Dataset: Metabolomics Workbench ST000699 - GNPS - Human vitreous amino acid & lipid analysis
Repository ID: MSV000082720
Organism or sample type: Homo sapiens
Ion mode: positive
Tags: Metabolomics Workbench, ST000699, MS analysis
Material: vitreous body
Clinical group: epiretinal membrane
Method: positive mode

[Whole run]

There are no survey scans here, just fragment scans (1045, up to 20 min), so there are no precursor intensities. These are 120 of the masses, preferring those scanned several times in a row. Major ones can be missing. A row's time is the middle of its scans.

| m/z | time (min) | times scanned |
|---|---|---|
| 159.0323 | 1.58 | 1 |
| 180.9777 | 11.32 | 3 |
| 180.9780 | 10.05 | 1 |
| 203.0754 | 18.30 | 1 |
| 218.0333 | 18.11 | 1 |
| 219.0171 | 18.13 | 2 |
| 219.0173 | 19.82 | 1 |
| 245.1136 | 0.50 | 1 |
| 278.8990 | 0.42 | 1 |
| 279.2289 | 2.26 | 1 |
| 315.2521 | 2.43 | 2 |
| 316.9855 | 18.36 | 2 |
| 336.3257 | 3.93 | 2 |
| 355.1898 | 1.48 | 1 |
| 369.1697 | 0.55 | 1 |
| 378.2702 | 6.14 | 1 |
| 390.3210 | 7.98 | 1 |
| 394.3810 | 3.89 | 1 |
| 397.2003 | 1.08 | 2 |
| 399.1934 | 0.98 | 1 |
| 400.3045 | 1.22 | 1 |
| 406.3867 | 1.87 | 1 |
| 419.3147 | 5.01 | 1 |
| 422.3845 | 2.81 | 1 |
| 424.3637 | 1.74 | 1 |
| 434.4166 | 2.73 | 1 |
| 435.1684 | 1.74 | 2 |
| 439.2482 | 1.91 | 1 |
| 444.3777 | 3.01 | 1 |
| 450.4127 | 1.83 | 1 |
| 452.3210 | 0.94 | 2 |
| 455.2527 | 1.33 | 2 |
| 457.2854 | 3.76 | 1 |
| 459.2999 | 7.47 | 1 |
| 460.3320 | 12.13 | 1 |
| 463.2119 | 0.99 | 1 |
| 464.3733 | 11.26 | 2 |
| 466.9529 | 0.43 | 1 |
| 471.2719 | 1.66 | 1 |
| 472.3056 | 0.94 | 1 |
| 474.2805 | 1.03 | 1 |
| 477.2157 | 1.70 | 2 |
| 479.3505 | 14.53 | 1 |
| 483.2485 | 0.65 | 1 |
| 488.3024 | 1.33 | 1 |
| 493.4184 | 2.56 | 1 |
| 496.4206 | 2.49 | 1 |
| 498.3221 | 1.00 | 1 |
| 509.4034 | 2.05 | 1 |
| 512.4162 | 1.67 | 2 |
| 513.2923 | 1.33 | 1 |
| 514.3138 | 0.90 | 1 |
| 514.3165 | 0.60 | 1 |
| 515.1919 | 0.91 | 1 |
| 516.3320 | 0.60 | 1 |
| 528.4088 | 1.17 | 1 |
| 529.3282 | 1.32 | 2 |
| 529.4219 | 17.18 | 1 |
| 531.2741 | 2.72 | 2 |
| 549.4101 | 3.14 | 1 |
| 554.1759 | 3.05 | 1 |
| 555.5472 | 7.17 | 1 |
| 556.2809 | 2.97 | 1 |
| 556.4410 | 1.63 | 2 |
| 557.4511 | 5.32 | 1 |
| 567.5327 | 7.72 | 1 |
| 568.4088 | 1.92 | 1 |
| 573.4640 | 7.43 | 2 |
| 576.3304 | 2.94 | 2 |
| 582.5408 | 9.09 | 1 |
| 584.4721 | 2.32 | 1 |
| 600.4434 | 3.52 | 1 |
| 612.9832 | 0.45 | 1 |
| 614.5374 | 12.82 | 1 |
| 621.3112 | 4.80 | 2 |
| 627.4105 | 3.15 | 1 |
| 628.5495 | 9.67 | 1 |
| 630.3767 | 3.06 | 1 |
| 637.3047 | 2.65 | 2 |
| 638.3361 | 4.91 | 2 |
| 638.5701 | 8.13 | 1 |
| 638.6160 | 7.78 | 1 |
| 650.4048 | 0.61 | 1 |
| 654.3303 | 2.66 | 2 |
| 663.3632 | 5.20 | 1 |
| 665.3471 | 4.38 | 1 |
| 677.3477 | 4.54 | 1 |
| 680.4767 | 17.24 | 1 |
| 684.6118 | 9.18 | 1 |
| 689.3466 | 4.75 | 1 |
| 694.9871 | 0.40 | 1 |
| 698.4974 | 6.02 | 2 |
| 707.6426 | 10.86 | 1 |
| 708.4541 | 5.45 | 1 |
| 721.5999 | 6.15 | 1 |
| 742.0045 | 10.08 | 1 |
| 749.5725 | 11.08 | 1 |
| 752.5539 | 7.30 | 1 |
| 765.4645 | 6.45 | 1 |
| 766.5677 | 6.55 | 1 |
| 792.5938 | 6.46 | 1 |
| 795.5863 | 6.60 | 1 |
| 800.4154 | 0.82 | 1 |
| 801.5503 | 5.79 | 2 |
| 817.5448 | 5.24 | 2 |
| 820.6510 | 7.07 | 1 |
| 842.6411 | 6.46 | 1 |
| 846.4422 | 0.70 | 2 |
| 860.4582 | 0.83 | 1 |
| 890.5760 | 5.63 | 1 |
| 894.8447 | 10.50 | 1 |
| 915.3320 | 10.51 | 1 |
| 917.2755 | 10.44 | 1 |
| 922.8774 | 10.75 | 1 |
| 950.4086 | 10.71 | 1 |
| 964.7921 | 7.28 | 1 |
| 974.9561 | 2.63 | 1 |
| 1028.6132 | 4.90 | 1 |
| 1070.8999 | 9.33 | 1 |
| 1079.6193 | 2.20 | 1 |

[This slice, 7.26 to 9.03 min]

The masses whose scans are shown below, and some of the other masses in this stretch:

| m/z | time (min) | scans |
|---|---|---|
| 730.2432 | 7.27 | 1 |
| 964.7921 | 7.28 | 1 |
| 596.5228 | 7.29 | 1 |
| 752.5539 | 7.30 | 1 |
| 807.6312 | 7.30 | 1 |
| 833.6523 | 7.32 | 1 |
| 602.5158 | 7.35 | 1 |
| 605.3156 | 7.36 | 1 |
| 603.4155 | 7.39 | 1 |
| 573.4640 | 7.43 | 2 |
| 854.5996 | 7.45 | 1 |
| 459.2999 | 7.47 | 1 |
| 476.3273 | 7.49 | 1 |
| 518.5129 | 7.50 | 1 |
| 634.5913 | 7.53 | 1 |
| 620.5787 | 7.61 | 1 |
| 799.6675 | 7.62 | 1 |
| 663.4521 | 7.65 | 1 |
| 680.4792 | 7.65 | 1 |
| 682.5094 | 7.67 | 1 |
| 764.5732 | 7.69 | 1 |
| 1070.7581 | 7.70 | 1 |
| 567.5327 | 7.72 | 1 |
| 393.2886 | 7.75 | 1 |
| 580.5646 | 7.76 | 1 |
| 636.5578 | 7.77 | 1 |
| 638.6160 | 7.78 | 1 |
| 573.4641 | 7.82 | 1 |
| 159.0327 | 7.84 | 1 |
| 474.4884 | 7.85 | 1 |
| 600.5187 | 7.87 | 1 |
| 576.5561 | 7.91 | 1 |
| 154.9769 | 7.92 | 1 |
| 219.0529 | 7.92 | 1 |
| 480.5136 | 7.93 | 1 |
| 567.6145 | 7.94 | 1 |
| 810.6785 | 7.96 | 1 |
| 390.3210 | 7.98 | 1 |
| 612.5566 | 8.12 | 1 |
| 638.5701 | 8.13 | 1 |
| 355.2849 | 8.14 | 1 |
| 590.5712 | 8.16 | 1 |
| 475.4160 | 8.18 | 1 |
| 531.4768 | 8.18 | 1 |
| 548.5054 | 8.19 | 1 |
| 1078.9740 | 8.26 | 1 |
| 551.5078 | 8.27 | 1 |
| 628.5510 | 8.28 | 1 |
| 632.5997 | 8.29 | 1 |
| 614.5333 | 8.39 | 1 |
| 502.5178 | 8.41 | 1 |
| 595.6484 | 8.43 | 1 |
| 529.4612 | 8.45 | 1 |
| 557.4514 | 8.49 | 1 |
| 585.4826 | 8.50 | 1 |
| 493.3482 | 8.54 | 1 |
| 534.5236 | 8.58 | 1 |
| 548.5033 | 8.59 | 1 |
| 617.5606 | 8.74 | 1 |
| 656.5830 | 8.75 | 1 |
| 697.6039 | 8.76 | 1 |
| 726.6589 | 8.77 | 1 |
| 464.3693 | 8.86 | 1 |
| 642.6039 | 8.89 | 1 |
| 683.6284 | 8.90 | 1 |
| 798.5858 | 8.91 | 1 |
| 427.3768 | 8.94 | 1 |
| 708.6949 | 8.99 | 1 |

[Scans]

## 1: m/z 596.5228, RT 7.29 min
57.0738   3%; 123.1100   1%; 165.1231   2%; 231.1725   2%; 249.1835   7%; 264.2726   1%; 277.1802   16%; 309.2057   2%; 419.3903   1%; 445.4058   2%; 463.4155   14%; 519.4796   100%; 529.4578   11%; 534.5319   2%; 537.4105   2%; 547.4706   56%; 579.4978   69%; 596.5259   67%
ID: Tentative composition C36H70NO5+. Confidence 0.62.
Peak formulas, by exact mass:
  m/z 249.1835 C16H25O2+
  m/z 277.1802 C17H25O3+
  m/z 463.4155 C30H55O3+ (C6H15NO2 lost)
  m/z 519.4796 C34H63O3+ (C2H7NO2 lost)
  m/z 547.4706 C35H63O4+
  m/z 579.4978 C36H67O5+ (NH3 lost)
  m/z 596.5259 precursor

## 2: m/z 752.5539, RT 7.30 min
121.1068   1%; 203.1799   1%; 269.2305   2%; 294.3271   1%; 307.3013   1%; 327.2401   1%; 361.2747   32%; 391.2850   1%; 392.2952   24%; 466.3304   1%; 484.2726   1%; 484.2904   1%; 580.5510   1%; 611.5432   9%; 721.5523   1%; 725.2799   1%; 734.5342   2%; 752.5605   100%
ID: The ion is C43H79NO7P+. Confidence 0.99. Likely class: Glycerophospholipids.
Peak formulas, by exact mass:
  m/z 203.1799 C15H23+
  m/z 361.2747 C23H37O3+
  m/z 466.3304 C23H49NO6P+
  m/z 611.5432 C41H71O3+ (C2H8NO4P lost)
  m/z 752.5605 precursor

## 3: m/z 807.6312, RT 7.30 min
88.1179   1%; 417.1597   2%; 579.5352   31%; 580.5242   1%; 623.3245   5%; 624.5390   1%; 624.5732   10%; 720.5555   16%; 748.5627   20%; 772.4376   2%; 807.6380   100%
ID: The ion is C45H89N2NaO6P+. Confidence 0.97.
Peak formulas, by exact mass:
  m/z 748.5627 C42H80NNaO6P+ (C3H9N lost)
  m/z 807.6380 precursor

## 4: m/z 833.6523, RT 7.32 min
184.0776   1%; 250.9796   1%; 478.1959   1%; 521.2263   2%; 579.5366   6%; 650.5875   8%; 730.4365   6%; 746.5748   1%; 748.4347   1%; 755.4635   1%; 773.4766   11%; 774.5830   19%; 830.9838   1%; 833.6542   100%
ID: Probably SM 42:3;O2, C47H91N2O6P, as [M+Na]+. Confidence 0.74.
Peak formulas, by exact mass:
  m/z 774.5830 C44H82NNaO6P+ (C3H9N lost)
  m/z 833.6542 precursor

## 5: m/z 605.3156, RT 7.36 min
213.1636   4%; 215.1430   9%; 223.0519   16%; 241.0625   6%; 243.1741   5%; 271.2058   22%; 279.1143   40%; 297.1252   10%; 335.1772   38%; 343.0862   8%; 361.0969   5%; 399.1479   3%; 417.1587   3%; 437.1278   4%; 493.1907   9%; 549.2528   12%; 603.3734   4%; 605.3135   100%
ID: Level 3: C33H50O6P2 | [M+H]+ | Bis (2,4-di-tert-butylphenyl) pentaerythritol diphosphite or isomer | CC(C)(C)c1cc(C(C)(C)C)ccc1OP1OCC2(COP(Oc3ccc(C(C)(C)C)cc3C(C)(C)C)OC2)CO1.
Peak formulas, by exact mass:
  m/z 213.1636 C16H21+
  m/z 215.1430 C15H19O+
  m/z 223.0519 C11H12O3P+
  m/z 243.1741 C17H23O+
  m/z 271.2058 C19H27O+
  m/z 605.3135 precursor

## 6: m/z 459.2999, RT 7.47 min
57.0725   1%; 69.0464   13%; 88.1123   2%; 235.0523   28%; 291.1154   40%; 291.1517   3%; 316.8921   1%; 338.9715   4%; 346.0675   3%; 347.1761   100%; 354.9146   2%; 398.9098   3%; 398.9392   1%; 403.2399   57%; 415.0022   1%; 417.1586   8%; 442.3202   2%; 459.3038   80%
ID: Tentative composition C28H44O3P+. Confidence 0.78.
Peak formulas, by exact mass:
  m/z 235.0523 C12H12O3P+
  m/z 291.1154 C16H20O3P+ (C12H24 lost)
  m/z 347.1761 C20H28O3P+ (C8H16 lost)
  m/z 403.2399 C24H36O3P+ (C4H8 lost)
  m/z 459.3038 precursor
Structure candidates for C28H43O3P [M+H]+, most likely first:
  bis(2,4-ditert-butylphenyl) hydrogen phosphite, CC(C)(C)c1ccc(OP(O)Oc2ccc(C(C)(C)C)cc2C(C)(C)C)c(C(C)(C)C)c1: 0.45
  other: 0.55

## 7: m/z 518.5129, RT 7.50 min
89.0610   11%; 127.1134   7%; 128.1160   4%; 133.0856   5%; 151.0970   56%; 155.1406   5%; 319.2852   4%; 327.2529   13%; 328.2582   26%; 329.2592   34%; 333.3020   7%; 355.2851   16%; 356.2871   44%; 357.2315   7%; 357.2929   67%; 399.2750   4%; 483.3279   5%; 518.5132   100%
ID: Tentative composition C31H68NO4+.

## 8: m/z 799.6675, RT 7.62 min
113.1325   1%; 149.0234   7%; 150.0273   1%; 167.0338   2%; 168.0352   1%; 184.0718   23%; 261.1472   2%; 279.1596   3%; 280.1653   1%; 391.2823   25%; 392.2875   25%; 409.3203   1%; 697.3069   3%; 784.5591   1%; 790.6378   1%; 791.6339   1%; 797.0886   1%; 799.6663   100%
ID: [M+H]+ of SM 41:2;O2, C46H91N2O6P (rule-based lipid annotation).
Peak formulas, by exact mass:
  m/z 149.0234 C8H5O3+
  m/z 261.1472 C16H21O3+
  m/z 799.6663 precursor

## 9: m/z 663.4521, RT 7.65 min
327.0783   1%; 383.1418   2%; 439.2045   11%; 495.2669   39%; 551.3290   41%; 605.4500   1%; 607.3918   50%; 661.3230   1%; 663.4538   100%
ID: Tris(2,4-di-tert-butylphenyl)phosphate, C42H63O4P, [M+H]+, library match (level 2). SMILES CC(C)(C)c1ccc(OP(=O)(Oc2ccc(C(C)(C)C)cc2C(C)(C)C)Oc2ccc(C(C)(C)C)cc2C(C)(C)C)c(C(C)(C)C)c1. (Organic acids and derivatives / Organic phosphoric acids and derivatives).
Peak formulas, by exact mass:
  m/z 383.1418 C22H24O4P+
  m/z 439.2045 C26H32O4P+
  m/z 495.2669 C30H40O4P+ (C12H24 lost)
  m/z 551.3290 C34H48O4P+ (C8H16 lost)
  m/z 607.3918 C38H56O4P+ (C4H8 lost)
  m/z 663.4538 precursor

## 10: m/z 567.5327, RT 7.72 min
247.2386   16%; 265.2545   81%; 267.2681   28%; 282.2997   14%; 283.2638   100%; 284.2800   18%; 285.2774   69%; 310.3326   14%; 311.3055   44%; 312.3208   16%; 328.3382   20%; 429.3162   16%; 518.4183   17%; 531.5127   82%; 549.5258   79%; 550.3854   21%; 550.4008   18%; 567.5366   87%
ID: The ion is C36H71O4+. Confidence 0.97. Likely class: Fatty Acyls.
Peak formulas, by exact mass:
  m/z 265.2545 C18H33O+
  m/z 267.2681 C18H35O+
  m/z 283.2638 C18H35O2+
  m/z 285.2774 C18H37O2+
  m/z 531.5127 C36H67O2+ (2 H2O lost)
  m/z 549.5258 C36H69O3+ (H2O lost)
  m/z 567.5366 precursor

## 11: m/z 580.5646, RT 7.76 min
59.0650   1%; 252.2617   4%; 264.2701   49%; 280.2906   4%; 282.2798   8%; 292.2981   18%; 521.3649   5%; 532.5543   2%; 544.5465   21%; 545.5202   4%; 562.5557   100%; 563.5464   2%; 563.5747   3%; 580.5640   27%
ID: Cer 37:1;O2, C37H73NO3, [M+H]+; ceramide by its class-specific fragments. Only the total of carbons and double bonds is known.
Peak formulas, by exact mass:
  m/z 264.2701 C18H34N+
  m/z 282.2798 C18H36NO+
  m/z 292.2981 C20H38N+
  m/z 544.5465 C37H70NO+ (2 H2O lost)
  m/z 562.5557 C37H72NO2+ (H2O lost)
  m/z 580.5640 precursor

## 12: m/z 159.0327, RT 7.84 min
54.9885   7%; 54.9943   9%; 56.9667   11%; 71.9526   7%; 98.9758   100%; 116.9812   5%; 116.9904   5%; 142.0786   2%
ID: Reads as inorganic or metal-containing ion. Confidence 0.80.

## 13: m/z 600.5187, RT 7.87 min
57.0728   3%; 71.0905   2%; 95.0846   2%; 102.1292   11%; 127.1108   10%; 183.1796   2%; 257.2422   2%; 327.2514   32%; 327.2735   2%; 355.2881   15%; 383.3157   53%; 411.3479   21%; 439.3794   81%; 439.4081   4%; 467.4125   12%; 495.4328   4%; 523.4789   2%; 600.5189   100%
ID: The ion is C35H70NO6+. Confidence 1.00. Likely class: Glycerolipids.
Peak formulas, by exact mass:
  m/z 127.1108 C8H15O+
  m/z 327.2514 C19H35O4+
  m/z 383.3157 C23H43O4+
  m/z 411.3479 C25H47O4+ (C10H23NO2 lost)
  m/z 439.3794 C27H51O4+ (C8H19NO2 lost)
  m/z 600.5189 precursor

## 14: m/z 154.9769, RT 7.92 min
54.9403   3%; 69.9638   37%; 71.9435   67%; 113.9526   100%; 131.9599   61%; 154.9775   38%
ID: Reads as inorganic or metal-containing ion. Confidence 0.80.

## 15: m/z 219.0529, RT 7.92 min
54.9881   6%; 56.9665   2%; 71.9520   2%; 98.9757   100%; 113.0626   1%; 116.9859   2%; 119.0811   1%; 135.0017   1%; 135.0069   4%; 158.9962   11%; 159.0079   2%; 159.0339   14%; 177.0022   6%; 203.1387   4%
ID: Reads as metal adduct ion. Confidence 0.60.

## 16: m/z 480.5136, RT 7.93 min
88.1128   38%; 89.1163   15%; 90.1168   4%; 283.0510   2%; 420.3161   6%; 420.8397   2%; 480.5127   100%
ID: Likely formula C32H65NO ([M+H]+, ion C32H66NO+). Confidence 0.71.
Peak formulas, by exact mass:
  m/z 88.1128 C5H14N+
  m/z 480.5127 precursor
Structure candidates for C32H65NO [M+H]+, most likely first:
  CCCCCCCCCCCCCCCCCCCCCCCCCCC(=O)NCCCCC (in silico): 0.11
  N-hexadecylhexadecanamide, CCCCCCCCCCCCCCCCNC(=O)CCCCCCCCCCCCCCC: 0.09
  N-tetradecyloctadecanamide, CCCCCCCCCCCCCCCCCC(=O)NCCCCCCCCCCCCCC: 0.08
  other: 0.72

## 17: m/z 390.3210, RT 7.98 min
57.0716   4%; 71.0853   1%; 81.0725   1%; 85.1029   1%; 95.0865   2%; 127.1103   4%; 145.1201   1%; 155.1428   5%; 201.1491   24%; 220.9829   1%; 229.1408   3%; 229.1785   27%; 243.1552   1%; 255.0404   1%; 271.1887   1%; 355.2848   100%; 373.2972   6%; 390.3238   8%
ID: Tentative composition C21H44NO5+.
Peak formulas, by exact mass:
  m/z 155.1428 C10H19O+
  m/z 201.1491 C11H21O3+ (C10H23NO2 lost)
  m/z 229.1785 C13H25O3+ (C8H19NO2 lost)
  m/z 355.2848 C21H39O4+ (H2O + NH3 lost)
  m/z 373.2972 C21H41O5+ (NH3 lost)
  m/z 390.3238 precursor

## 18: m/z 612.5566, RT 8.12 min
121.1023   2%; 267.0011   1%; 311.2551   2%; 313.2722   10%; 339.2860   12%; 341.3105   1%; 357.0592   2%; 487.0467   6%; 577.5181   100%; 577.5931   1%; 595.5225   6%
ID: Likely formula C37H70O5 ([M+NH4]+, ion C37H74NO5+). Confidence 0.95.
Peak formulas, by exact mass:
  m/z 313.2722 C19H37O3+
  m/z 577.5181 C37H69O4+ (H2O + NH3 lost)

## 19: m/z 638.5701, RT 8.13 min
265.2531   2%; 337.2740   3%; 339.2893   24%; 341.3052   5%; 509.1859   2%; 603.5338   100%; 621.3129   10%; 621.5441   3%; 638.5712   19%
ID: The fragments point to diacylglycerol: DG 18:1_18:1, C39H72O5, [M+NH4]+. Chain lengths come from the fragments; sn-positions and double-bond positions are open.
Peak formulas, by exact mass:
  m/z 339.2893 C21H39O3+
  m/z 341.3052 C21H41O3+
  m/z 603.5338 C39H71O4+ (H2O + NH3 lost)
  m/z 638.5712 precursor

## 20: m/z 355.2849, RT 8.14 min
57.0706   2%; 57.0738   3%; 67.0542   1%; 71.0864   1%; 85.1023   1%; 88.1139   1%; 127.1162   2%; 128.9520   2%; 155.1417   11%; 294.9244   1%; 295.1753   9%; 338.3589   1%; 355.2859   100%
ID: Tentative composition C21H39O4+.

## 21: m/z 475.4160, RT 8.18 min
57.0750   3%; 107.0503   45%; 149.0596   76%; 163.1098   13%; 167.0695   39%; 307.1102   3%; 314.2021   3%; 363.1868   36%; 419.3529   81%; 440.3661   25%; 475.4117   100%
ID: Tentatively octadecyl 3-(3-tert-butyl-4-hydroxyphenyl)propanoate, CCCCCCCCCCCCCCCCCCOC(=O)CCc1ccc(O)c(C(C)(C)C)c1 or a related isomer (C31H54O3, [M+H]+). Confidence 0.57. Likely class: Fatty Acyls.
Peak formulas, by exact mass:
  m/z 107.0503 C7H7O+
  m/z 149.0596 C9H9O2+
  m/z 167.0695 C9H11O3+
  m/z 419.3529 C27H47O3+ (C4H8 lost)
  m/z 475.4117 precursor

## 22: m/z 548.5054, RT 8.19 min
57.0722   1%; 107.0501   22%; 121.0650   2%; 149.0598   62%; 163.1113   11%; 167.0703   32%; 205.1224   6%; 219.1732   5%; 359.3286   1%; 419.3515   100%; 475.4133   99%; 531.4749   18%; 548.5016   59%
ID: [M+NH4]+ of C35H62O3; probably Irganox 1076, CCCCCCCCCCCCCCCCCCOC(=O)CCc1cc(C(C)(C)C)c(O)c(C(C)(C)C)c1 or a near isomer. Confidence 0.90. Likely class: Fatty Acyls.
Peak formulas, by exact mass:
  m/z 107.0501 C7H7O+
  m/z 149.0598 C9H9O2+
  m/z 163.1113 C11H15O+
  m/z 167.0703 C9H11O3+
  m/z 205.1224 C13H17O2+
  m/z 219.1732 C15H23O+
  m/z 419.3515 C27H47O3+ (C8H19N lost)
  m/z 475.4133 C31H55O3+ (C4H11N lost)
  m/z 531.4749 C35H63O3+ (NH3 lost)
  m/z 548.5016 precursor
Structure candidates for C35H62O3 [M+NH4]+, most likely first:
  Irganox 1076, CCCCCCCCCCCCCCCCCCOC(=O)CCc1cc(C(C)(C)C)c(O)c(C(C)(C)C)c1: 0.41
  other: 0.59

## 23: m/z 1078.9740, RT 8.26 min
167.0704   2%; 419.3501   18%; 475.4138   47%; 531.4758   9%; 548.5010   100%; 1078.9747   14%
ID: Appears at about the same time as scan 22, and the two masses fit one molecule, C35H62O3, as [M+NH4]+ there and [2M+NH4]+ here. That would make the ion C70H128NO6+.

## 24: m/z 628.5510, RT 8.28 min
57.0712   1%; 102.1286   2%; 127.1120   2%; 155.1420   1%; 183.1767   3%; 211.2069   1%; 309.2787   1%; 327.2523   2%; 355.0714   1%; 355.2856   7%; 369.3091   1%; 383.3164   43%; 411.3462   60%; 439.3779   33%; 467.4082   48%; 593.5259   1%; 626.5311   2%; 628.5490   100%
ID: Level 3: TG 34:0 | C37H70O6 | [M+NH4]+.
Peak formulas, by exact mass:
  m/z 327.2523 C19H35O4+
  m/z 355.2856 C21H39O4+
  m/z 383.3164 C23H43O4+
  m/z 411.3462 C25H47O4+
  m/z 439.3779 C27H51O4+ (C10H23NO2 lost)
  m/z 467.4082 C29H55O4+ (C8H19NO2 lost)
  m/z 628.5490 precursor

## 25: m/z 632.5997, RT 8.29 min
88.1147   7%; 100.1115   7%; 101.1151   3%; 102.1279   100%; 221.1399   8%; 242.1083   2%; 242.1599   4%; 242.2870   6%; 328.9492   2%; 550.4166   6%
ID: By mass alone: 102.1279 C6H16N+, 100.1115 C6H14N+. Ranked ion formulas (unconfirmed): C41H78NO3+, score 0.28. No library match.

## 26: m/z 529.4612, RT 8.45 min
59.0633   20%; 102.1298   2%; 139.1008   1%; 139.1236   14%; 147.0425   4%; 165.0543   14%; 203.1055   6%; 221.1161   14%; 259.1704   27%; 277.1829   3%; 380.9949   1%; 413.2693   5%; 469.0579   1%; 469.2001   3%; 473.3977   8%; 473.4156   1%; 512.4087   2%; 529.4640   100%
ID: Tentative composition C35H61O3+. This ion alone may not settle the call. Confidence 0.60.
Peak formulas, by exact mass:
  m/z 165.0543 C9H9O3+
  m/z 203.1055 C13H15O2+
  m/z 221.1161 C13H17O3+
  m/z 259.1704 C17H23O2+
  m/z 473.3977 C31H53O3+ (C4H8 lost)
  m/z 529.4640 precursor

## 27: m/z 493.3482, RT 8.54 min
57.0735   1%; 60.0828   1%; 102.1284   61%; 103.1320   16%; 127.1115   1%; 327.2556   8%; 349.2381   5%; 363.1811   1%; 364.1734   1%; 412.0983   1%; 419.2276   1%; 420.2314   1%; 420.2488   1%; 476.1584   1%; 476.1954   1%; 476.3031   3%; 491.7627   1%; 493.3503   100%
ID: By mass alone: 102.1284 C6H16N+. Ranked ion formulas (unconfirmed): C24H49N2O8+, score 0.08. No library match.

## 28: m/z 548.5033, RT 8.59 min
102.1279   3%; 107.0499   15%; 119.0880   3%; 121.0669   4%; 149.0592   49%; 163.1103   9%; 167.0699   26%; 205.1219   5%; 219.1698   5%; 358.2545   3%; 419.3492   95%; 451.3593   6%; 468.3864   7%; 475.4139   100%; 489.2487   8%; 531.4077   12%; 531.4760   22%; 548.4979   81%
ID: Precursor loses NH3 to 531.4760. By mass alone: 107.0499 C7H7O+. No formula scored well. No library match.

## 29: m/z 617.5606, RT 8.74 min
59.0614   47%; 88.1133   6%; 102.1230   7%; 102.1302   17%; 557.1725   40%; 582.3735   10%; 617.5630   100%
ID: By mass alone: 88.1133 C5H14N+, 59.0614 C2H7N2+. No formula scored well. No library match.

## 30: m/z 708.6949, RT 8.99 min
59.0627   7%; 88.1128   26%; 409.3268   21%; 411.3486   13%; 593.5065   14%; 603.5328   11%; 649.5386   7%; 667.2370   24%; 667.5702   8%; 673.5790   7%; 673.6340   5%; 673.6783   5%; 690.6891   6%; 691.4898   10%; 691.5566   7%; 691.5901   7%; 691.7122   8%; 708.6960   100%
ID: Precursor loses H2O to 690.6891. By mass alone: 88.1128 C5H14N+. No formula scored well. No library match.

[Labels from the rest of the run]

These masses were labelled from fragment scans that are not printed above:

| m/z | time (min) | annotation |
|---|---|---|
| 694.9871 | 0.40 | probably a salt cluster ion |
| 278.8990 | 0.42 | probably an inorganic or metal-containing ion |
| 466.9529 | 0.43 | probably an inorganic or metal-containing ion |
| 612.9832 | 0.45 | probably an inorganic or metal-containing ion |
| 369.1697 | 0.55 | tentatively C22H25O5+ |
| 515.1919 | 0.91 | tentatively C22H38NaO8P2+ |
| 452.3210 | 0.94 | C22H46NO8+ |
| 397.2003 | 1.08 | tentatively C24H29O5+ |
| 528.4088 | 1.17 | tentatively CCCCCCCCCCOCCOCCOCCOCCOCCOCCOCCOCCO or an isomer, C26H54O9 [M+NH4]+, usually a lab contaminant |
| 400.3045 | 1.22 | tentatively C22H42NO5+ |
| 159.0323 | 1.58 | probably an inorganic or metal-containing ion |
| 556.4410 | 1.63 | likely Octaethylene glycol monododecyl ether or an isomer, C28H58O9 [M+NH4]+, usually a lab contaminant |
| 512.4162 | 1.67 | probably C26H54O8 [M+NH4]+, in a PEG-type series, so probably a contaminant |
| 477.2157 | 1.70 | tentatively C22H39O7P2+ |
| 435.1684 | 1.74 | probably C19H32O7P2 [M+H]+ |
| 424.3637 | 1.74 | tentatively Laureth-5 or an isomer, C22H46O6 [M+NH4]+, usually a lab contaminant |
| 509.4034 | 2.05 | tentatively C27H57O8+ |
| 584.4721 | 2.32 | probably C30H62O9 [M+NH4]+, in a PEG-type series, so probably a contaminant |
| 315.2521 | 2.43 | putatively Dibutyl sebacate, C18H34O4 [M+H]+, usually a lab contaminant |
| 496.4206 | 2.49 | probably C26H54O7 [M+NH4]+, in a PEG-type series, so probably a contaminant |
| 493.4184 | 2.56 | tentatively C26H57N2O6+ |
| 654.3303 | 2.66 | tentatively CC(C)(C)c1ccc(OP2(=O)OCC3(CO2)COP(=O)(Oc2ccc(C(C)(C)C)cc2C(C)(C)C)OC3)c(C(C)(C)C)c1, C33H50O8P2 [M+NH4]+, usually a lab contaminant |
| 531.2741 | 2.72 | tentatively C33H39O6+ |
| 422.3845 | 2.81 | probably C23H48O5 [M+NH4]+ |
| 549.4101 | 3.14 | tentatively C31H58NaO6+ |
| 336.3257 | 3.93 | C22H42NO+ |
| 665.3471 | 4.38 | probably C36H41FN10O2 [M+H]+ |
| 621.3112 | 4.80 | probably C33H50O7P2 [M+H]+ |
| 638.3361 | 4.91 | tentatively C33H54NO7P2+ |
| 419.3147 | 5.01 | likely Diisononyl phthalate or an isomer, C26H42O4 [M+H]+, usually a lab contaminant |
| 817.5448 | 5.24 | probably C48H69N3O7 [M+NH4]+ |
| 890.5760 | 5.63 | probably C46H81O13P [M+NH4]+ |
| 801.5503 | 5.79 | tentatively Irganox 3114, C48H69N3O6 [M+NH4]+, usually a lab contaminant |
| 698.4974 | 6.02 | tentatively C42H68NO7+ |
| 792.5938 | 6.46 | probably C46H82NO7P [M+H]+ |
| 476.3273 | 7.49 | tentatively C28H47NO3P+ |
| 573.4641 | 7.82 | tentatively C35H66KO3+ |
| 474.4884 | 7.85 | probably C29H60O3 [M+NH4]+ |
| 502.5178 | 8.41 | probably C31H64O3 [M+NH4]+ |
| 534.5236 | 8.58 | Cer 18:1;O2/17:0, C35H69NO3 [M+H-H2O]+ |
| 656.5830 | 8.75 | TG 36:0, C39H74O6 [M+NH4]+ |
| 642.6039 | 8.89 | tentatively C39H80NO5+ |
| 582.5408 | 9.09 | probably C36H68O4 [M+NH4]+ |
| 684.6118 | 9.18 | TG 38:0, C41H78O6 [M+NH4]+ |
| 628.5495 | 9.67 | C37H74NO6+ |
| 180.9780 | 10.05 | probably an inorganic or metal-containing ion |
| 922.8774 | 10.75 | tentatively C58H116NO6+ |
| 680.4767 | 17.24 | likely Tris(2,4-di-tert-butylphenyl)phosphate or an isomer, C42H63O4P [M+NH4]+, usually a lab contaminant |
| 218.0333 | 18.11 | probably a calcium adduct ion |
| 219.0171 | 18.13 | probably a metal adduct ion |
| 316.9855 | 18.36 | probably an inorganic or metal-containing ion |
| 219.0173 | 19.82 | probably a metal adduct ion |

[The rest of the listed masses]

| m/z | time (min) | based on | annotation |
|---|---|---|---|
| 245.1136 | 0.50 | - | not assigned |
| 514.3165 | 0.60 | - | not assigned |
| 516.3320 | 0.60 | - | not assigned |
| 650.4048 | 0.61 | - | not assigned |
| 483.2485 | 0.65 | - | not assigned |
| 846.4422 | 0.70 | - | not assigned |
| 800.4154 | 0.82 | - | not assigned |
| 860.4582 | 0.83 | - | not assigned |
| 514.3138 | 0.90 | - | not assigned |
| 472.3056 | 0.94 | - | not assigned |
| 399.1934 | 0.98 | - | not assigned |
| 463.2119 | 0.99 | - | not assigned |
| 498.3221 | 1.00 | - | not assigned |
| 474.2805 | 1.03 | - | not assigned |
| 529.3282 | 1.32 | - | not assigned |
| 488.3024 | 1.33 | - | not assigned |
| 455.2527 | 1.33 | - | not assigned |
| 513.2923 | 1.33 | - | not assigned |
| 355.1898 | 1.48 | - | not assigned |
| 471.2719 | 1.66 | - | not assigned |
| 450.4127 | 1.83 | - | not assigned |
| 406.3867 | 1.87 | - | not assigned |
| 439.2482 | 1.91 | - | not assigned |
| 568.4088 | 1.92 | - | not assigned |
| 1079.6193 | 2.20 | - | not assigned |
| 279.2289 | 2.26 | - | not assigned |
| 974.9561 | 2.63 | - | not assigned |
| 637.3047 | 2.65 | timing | probably [M+H]+ of the molecule that gives 654.3303 (C33H50O8P2), usually a lab contaminant |
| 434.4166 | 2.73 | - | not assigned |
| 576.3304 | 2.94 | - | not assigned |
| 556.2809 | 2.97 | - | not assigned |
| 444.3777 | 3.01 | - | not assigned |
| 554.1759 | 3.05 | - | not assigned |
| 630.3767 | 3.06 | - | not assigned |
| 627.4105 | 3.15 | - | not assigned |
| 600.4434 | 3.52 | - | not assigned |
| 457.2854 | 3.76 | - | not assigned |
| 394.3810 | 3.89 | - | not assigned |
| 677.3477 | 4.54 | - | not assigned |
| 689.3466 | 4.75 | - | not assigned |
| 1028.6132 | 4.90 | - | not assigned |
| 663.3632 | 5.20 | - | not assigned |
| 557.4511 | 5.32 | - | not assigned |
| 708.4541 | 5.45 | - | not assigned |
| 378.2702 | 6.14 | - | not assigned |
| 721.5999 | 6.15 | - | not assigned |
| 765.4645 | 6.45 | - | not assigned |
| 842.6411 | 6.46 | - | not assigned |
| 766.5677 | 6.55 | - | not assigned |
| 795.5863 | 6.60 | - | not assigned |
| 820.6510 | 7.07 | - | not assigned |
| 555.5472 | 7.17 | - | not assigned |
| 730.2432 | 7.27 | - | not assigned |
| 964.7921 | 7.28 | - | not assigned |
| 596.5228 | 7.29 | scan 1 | tentatively C36H70NO5+ |
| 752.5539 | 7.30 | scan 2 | C43H79NO7P+ |
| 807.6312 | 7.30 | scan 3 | C45H89N2NaO6P+ |
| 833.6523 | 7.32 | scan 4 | likely SM 42:3;O2, C47H91N2O6P [M+Na]+ |
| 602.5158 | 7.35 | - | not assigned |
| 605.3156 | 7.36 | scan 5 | tentatively Bis (2,4-di-tert-butylphenyl) pentaerythritol diphosphite or an isomer, C33H50O6P2 [M+H]+, usually a lab contaminant |
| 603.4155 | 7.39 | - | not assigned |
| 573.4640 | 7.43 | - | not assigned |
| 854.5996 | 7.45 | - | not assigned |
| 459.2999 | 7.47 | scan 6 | tentatively C28H44O3P+ |
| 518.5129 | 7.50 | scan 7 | tentatively C31H68NO4+ |
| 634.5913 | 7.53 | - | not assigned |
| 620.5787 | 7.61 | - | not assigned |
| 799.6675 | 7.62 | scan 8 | SM 41:2;O2, C46H91N2O6P [M+H]+ |
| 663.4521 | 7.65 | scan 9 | putatively Tris(2,4-di-tert-butylphenyl)phosphate, C42H63O4P [M+H]+, usually a lab contaminant |
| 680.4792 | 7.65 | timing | probably [M+NH4]+ of the molecule that gives 663.4521 (putatively Tris(2,4-di-tert-butylphenyl)phosphate), usually a lab contaminant |
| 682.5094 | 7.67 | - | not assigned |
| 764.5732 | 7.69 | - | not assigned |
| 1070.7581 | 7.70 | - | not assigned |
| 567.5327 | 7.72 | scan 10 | C36H71O4+ |
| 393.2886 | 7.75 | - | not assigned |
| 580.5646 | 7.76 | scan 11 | Cer 37:1;O2, C37H73NO3 [M+H]+ |
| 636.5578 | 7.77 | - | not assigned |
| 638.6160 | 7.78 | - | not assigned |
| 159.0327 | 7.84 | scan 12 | probably an inorganic or metal-containing ion |
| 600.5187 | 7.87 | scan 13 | C35H70NO6+ |
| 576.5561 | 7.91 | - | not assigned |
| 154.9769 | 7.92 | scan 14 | probably an inorganic or metal-containing ion |
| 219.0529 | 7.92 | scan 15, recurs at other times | probably a metal adduct ion (perhaps background, or a peak's tail) |
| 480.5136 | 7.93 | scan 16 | probably C32H65NO [M+H]+ |
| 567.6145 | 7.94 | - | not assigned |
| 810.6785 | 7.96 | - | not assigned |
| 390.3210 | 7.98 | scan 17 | tentatively C21H44NO5+ |
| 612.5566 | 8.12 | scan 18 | probably C37H70O5 [M+NH4]+ |
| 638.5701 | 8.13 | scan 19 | DG 18:1_18:1, C39H72O5 [M+NH4]+ |
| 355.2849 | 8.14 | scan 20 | tentatively C21H39O4+ |
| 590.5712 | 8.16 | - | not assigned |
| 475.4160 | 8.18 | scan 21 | tentatively octadecyl 3-(3-tert-butyl-4-hydroxyphenyl)propanoate or an isomer, C31H54O3 [M+H]+, usually a lab contaminant |
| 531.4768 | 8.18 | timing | probably [M+H]+ of the molecule that gives 548.5054 (likely Irganox 1076 or an isomer), usually a lab contaminant |
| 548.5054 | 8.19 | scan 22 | likely Irganox 1076 or an isomer, C35H62O3 [M+NH4]+, usually a lab contaminant |
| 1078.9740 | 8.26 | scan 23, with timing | probably [2M+NH4]+ of the molecule that gives 548.5054 (likely Irganox 1076 or an isomer), usually a lab contaminant |
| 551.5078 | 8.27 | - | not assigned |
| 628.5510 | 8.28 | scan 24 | TG 34:0, C37H70O6 [M+NH4]+ |
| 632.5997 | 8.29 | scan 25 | not assigned |
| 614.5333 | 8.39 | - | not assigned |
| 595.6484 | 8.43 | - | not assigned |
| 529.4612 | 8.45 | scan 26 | tentatively C35H61O3+ |
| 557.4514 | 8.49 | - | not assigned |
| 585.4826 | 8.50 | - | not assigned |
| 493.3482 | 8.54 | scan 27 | not assigned |
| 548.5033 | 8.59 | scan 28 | not assigned |
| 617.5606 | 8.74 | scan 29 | not assigned |
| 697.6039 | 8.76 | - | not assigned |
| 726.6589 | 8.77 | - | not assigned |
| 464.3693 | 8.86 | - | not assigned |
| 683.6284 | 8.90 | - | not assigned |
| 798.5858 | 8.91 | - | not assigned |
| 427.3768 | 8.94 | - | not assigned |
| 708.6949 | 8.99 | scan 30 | not assigned |
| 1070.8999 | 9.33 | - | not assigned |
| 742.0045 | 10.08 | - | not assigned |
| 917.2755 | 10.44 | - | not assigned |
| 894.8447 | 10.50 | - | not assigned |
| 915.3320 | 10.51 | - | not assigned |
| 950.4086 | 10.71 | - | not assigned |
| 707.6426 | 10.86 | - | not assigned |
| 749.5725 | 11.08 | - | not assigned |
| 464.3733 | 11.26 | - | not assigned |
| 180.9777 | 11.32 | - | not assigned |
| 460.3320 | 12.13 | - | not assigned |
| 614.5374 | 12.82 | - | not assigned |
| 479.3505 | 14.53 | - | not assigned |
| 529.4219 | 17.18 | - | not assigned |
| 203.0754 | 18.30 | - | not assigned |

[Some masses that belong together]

- At 2.66 min, 2 masses probably come from one molecule, tentatively CC(C)(C)c1ccc(OP2(=O)OCC3(CO2)COP(=O)(Oc2ccc(C(C)(C)C)cc2C(C)(C)C)OC3)c(C(C)(C)C)c1 (C33H50O8P2), usually a lab contaminant: 654.3303 [M+NH4]+ and 637.3047 [M+H]+.
- At 7.65 min, 2 masses probably come from one molecule, putatively Tris(2,4-di-tert-butylphenyl)phosphate (C42H63O4P), usually a lab contaminant: 663.4521 [M+H]+ and 680.4792 [M+NH4]+.
- At 8.19 min, 3 masses probably come from one molecule, likely Irganox 1076 or an isomer (C35H62O3), usually a lab contaminant: 548.5054 [M+NH4]+, 531.4768 [M+H]+ and 1078.9740 [2M+NH4]+.